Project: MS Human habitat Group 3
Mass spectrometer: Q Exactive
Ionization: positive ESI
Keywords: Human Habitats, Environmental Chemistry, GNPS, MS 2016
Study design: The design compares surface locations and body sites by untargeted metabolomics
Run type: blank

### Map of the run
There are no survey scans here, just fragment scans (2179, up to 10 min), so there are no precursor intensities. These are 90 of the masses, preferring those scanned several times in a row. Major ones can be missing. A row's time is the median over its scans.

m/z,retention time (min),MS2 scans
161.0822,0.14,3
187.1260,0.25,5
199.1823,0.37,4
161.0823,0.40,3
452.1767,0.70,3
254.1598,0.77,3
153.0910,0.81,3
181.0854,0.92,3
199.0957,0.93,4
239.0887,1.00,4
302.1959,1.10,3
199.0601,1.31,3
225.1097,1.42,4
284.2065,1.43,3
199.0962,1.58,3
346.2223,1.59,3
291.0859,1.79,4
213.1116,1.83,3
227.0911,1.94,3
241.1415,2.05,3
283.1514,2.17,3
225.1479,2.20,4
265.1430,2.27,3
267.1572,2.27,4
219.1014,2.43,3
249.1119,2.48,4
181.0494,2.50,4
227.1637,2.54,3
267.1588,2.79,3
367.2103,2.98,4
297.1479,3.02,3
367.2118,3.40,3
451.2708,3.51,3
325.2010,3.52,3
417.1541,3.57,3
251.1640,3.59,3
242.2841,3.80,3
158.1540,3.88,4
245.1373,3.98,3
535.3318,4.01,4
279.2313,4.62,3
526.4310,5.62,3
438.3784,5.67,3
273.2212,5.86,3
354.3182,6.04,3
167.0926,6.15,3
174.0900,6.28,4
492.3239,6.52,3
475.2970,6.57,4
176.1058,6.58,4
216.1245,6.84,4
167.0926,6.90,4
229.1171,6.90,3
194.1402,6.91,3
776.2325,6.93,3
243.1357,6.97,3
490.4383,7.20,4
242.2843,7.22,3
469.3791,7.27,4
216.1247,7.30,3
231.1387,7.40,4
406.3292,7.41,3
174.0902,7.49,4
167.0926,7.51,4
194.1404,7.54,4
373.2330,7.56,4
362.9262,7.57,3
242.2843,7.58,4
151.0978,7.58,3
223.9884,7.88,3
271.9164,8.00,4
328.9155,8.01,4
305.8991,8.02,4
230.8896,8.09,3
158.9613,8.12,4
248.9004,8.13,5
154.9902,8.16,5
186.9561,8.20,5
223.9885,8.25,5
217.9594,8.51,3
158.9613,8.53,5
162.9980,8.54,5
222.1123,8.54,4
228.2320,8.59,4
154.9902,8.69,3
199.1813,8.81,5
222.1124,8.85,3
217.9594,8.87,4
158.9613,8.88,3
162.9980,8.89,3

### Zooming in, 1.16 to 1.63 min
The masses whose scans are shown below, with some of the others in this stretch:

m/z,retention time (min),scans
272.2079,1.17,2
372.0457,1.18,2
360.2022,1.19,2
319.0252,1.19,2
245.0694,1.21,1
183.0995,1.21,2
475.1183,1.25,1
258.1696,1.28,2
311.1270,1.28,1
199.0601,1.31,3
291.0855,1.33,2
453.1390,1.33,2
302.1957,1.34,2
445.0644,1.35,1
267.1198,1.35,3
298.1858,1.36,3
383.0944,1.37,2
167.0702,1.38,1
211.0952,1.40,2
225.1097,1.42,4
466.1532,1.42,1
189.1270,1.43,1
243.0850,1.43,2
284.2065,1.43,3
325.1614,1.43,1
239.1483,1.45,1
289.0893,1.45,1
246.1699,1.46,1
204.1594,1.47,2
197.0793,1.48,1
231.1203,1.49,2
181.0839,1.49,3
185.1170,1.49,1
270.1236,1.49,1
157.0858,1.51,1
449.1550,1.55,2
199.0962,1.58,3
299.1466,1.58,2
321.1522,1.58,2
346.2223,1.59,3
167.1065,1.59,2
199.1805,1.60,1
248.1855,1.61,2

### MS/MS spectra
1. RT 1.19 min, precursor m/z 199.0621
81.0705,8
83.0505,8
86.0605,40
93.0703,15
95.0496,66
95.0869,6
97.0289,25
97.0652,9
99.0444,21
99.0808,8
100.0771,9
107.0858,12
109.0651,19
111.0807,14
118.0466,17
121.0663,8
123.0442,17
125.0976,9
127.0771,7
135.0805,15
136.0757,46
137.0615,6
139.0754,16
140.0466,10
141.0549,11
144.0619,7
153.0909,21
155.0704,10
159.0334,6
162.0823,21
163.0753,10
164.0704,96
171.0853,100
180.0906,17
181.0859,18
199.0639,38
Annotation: Small ions: 155.0704 C8H11O3+, 141.0549 C7H9O3+, 136.0757 C8H10NO+, 135.0805 C9H11O+, 123.0442 C7H7O2+, 111.0807 C7H11O+, 109.0651 C7H9O+, 107.0858 C8H11+, 99.0444 C5H7O2+, 97.0652 C6H9O+, 97.0289 C5H5O2+, 95.0496 C6H7O+, 93.0703 C7H9+, 86.0605 C4H8NO+, 81.0705 C6H9+. Often a marker: 136.0757 (tyrosine immonium); isomers are possible.

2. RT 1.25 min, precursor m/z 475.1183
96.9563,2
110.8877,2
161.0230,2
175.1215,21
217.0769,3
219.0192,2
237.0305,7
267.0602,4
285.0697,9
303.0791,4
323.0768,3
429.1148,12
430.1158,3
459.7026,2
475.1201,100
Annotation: Ion formula probably C21H24NaO11+. Another ion of the same compound would help confirm this.

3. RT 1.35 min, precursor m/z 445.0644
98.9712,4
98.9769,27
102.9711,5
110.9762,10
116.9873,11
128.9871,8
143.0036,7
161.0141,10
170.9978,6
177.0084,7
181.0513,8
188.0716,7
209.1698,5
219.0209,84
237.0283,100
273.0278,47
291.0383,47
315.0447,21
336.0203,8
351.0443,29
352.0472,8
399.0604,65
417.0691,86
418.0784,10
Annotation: Reads as metal adduct ion. (p = 0.63)

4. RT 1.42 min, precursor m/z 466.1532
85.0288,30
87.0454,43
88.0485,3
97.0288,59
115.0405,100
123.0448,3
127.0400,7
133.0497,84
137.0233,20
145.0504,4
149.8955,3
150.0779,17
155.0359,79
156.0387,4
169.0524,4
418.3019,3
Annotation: Small ions: 97.0288 C5H5O2+, 85.0288 C4H5O2+.

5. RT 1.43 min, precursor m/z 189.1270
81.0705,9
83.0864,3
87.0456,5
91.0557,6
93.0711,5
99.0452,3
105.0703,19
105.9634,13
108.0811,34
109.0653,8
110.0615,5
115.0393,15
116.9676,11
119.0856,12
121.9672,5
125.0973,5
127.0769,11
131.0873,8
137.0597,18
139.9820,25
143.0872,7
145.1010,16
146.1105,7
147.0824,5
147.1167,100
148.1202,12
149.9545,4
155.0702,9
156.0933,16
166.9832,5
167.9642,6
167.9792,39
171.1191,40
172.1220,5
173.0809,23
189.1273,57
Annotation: The ion is C13H17O+.

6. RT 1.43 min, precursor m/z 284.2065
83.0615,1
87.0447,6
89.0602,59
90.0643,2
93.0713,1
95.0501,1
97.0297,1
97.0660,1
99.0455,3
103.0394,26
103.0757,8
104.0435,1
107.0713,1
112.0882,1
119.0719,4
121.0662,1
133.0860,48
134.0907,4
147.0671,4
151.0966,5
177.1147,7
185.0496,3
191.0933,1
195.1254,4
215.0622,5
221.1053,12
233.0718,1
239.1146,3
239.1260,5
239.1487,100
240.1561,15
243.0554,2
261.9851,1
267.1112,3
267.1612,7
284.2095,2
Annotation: Likely formula C12H26O6 ([M+NH4]+, ion C12H30NO6+). (p = 0.87).
Peak formulas, by exact mass: 87.0447 C4H7O2+; 89.0602 C4H9O2+; 103.0394 C4H7O3+; 103.0757 C5H11O2+; 133.0860 C6H13O3+; 151.0966 C6H15O4+; 239.1487 C10H23O6+ loss of C2H7N; 284.2095 C12H30NO6+ precursor

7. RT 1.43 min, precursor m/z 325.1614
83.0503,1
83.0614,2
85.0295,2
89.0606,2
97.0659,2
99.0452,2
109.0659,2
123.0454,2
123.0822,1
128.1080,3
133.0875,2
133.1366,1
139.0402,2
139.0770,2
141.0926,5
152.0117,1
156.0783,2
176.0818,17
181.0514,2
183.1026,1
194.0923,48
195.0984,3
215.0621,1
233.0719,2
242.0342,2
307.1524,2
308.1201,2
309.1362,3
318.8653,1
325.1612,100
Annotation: Ion formula probably C15H26NaO6+. The call may need more than this one scan. (p = 0.60).
Peak formulas, by exact mass: 85.0295 C4H5O2+; 89.0606 C4H9O2+; 109.0659 C7H9O+; 325.1612 C15H26NaO6+ precursor

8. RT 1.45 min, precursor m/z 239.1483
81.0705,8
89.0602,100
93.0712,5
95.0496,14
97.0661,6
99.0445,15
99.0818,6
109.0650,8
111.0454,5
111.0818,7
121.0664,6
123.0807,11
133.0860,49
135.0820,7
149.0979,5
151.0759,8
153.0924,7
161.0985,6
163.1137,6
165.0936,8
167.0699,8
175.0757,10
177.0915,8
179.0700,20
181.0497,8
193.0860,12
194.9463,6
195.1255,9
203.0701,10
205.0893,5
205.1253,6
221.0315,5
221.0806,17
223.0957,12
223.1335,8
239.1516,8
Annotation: Tentatively pentaethylene glycol, OCCOCCOCCOCCOCCO (C10H22O6, [M+H]+). (p = 0.52).
Ranked candidates for C10H22O6 [M+H]+: 0.52 pentaethylene glycol, OCCOCCOCCOCCOCCO; 0.48 other
Peak formulas, by exact mass: 81.0705 C6H9+; 89.0602 C4H9O2+; 95.0496 C6H7O+; 99.0445 C5H7O2+; 109.0650 C7H9O+; 133.0860 C6H13O3+; 151.0759 C9H11O2+; 239.1516 C10H23O6+ precursor

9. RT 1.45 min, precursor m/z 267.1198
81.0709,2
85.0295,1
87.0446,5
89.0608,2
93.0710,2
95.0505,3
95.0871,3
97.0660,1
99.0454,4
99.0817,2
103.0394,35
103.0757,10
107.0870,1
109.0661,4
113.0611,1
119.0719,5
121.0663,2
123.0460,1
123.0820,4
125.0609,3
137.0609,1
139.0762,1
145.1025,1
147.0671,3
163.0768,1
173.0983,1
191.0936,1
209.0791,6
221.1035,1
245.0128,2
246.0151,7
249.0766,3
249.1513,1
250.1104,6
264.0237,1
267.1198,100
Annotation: Ion formula probably C12H20NaO5+. A better scan would help confirm this. (p = 0.81).
Peak formulas, by exact mass: 81.0709 C6H9+; 87.0446 C4H7O2+; 93.0710 C7H9+; 103.0394 C4H7O3+; 103.0757 C5H11O2+; 209.0791 C9H14NaO4+ loss of C3H6O; 267.1198 C12H20NaO5+ precursor

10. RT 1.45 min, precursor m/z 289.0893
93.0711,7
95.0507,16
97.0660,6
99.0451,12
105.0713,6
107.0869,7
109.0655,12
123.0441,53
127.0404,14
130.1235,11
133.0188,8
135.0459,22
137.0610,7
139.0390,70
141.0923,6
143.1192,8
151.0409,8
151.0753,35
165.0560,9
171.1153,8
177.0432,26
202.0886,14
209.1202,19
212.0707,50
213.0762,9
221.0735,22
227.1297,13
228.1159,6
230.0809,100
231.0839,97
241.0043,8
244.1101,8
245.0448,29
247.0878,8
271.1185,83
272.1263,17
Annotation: Small ions: 139.0390 C7H7O3+, 123.0441 C7H7O2+, 109.0655 C7H9O+.

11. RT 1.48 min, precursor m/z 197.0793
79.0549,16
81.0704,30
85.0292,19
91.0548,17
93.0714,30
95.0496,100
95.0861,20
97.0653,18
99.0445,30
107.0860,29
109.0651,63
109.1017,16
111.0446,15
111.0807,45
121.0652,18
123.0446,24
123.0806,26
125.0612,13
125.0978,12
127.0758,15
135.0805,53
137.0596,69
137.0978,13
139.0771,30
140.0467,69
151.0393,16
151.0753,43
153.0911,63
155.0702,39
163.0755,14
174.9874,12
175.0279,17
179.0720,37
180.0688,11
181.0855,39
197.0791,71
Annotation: Precursor loses C2H2O to 155.0702, CH2O2 to 151.0753, C2H4O2 to 137.0596. Small ions: 155.0702 C8H11O3+, 135.0805 C9H11O+, 127.0758 C7H11O2+, 123.0446 C7H7O2+, 121.0652 C8H9O+, 111.0807 C7H11O+, 109.0651 C7H9O+, 107.0860 C8H11+, 99.0445 C5H7O2+, 97.0653 C6H9O+, 95.0861 C7H11+, 85.0292 C4H5O2+, 81.0704 C6H9+.

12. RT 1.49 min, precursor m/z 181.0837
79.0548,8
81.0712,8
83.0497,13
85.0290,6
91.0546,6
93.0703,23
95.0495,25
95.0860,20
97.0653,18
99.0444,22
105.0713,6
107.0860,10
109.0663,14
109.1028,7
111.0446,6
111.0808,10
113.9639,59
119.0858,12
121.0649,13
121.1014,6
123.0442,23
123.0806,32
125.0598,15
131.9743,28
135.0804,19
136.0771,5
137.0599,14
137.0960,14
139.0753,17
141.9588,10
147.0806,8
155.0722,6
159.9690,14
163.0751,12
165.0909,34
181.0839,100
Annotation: Ion formula probably C8H14NaO3+. The call may need more than this one scan.

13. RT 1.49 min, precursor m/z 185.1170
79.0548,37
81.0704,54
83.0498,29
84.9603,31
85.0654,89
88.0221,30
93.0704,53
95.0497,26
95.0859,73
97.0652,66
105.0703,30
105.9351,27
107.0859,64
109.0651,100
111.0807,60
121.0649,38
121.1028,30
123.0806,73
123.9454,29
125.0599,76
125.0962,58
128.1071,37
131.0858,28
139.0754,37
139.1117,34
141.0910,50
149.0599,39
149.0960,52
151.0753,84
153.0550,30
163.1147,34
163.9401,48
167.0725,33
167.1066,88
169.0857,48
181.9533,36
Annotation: Likely formula C10H16O3 ([M+H]+, ion C10H17O3+). (p = 0.85).
Peak formulas, by exact mass: 79.0548 C6H7+; 81.0704 C6H9+; 83.0498 C5H7O+; 85.0654 C5H9O+; 93.0704 C7H9+ loss of C3H8O3; 95.0497 C6H7O+ loss of C4H10O2; 95.0859 C7H11+ loss of C3H6O3; 97.0652 C6H9O+ loss of C4H8O2; 105.0703 C8H9+; 107.0859 C8H11+ loss of C2H6O3; 109.0651 C7H9O+ loss of C3H8O2; 111.0807 C7H11O+ loss of C3H6O2; 121.0649 C8H9O+; 125.0599 C7H9O2+ loss of C3H8O; 131.0858 C10H11+ loss of 3 H2O; 139.0754 C8H11O2+ loss of C2H6O; 139.1117 C9H15O+ loss of CH2O2; 141.0910 C8H13O2+ loss of C2H4O; 149.0960 C10H13O+ loss of 2 H2O; 151.0753 C9H11O2+; 167.1066 C10H15O2+ loss of H2O; 169.0857 C9H13O3+ loss of CH4

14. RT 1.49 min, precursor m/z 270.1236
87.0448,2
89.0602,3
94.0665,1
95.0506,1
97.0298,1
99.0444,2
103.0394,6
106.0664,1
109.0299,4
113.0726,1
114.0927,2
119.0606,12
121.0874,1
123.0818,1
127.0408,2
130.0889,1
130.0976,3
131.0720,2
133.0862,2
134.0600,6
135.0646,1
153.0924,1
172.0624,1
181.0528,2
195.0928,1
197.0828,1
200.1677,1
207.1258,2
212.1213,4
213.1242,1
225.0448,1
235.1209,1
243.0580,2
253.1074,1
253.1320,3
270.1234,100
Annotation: Likely formula C15H15N3O2 ([M+H]+, ion C15H16N3O2+).

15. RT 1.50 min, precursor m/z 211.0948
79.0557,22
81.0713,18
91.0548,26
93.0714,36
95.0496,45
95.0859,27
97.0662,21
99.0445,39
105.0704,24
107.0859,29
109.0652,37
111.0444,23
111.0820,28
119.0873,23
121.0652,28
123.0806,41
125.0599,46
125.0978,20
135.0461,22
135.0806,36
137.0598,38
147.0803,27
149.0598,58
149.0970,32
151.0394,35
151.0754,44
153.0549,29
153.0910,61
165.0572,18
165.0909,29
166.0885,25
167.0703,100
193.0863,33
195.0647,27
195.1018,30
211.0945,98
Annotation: Ion formula probably C9H16NaO4+. The call may need more than this one scan.

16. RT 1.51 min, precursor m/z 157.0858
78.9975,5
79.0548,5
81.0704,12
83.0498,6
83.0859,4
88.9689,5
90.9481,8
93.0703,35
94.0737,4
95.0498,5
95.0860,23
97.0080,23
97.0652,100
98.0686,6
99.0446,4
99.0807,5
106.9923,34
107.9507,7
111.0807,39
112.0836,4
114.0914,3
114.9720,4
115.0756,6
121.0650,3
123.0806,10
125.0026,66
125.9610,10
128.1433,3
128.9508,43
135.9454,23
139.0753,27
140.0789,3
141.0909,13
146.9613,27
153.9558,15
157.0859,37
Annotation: Likely formula C8H12O3 ([M+H]+, ion C8H13O3+).

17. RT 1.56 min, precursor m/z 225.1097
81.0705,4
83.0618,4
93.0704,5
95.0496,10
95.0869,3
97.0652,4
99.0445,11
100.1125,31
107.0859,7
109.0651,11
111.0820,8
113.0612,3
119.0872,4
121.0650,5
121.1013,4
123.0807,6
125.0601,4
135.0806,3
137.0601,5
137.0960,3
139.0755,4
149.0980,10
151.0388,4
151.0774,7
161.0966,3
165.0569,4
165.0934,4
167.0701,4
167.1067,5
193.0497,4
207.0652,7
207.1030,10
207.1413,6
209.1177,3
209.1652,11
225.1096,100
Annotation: Ion formula probably C10H18NaO4+. A better scan would help confirm this.

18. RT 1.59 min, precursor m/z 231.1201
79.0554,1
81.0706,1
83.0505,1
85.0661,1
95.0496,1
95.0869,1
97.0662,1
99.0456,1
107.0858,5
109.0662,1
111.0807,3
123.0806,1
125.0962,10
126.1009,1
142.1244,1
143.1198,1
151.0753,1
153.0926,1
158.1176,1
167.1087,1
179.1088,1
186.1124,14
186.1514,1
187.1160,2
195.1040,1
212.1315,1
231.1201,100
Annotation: Likely formula C9H20O5 ([M+Na]+, ion C9H20NaO5+). Another ion of the same compound would help confirm this. (p = 0.92).
Peak formulas, by exact mass: 81.0706 C6H9+; 95.0496 C6H7O+; 107.0858 C8H11+; 111.0807 C7H11O+; 231.1201 C9H20NaO5+ precursor

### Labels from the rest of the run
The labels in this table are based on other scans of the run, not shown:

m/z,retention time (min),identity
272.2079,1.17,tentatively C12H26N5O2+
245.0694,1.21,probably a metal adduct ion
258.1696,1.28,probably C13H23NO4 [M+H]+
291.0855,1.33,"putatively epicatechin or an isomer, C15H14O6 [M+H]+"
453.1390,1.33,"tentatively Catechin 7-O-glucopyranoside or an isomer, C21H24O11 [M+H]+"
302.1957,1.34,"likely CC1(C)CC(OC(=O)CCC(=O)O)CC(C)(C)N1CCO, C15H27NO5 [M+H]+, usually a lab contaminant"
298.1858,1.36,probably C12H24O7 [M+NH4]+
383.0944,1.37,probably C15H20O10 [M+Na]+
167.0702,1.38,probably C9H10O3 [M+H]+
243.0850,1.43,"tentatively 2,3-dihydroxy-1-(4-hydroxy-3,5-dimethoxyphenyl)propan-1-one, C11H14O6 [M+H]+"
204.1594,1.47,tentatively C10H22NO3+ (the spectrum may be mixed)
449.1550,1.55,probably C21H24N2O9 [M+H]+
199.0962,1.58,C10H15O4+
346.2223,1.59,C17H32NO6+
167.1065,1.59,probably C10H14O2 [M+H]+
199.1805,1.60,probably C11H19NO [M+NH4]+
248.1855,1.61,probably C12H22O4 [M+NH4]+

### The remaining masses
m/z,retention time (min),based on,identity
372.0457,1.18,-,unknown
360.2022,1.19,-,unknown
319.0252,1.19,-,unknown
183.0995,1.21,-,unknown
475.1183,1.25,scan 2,tentatively C21H24NaO11+
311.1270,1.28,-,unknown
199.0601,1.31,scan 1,unknown
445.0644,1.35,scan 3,probably a metal adduct ion
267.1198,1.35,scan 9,tentatively C12H20NaO5+
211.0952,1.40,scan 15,tentatively C9H16NaO4+
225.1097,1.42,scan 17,tentatively C10H18NaO4+
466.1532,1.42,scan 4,unknown
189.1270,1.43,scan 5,probably C13H17O+
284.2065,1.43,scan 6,probably C12H26O6 [M+NH4]+
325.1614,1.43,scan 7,tentatively C15H26NaO6+
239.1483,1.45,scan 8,"tentatively pentaethylene glycol, C10H22O6 [M+H]+, usually a lab contaminant"
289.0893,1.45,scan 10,unknown
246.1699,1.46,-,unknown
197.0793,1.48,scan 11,unknown
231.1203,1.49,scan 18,probably C9H20O5 [M+Na]+
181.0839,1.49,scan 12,tentatively C8H14NaO3+
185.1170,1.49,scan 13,probably C10H16O3 [M+H]+
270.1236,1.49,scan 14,probably C15H15N3O2 [M+H]+
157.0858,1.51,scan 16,probably C8H12O3 [M+H]+
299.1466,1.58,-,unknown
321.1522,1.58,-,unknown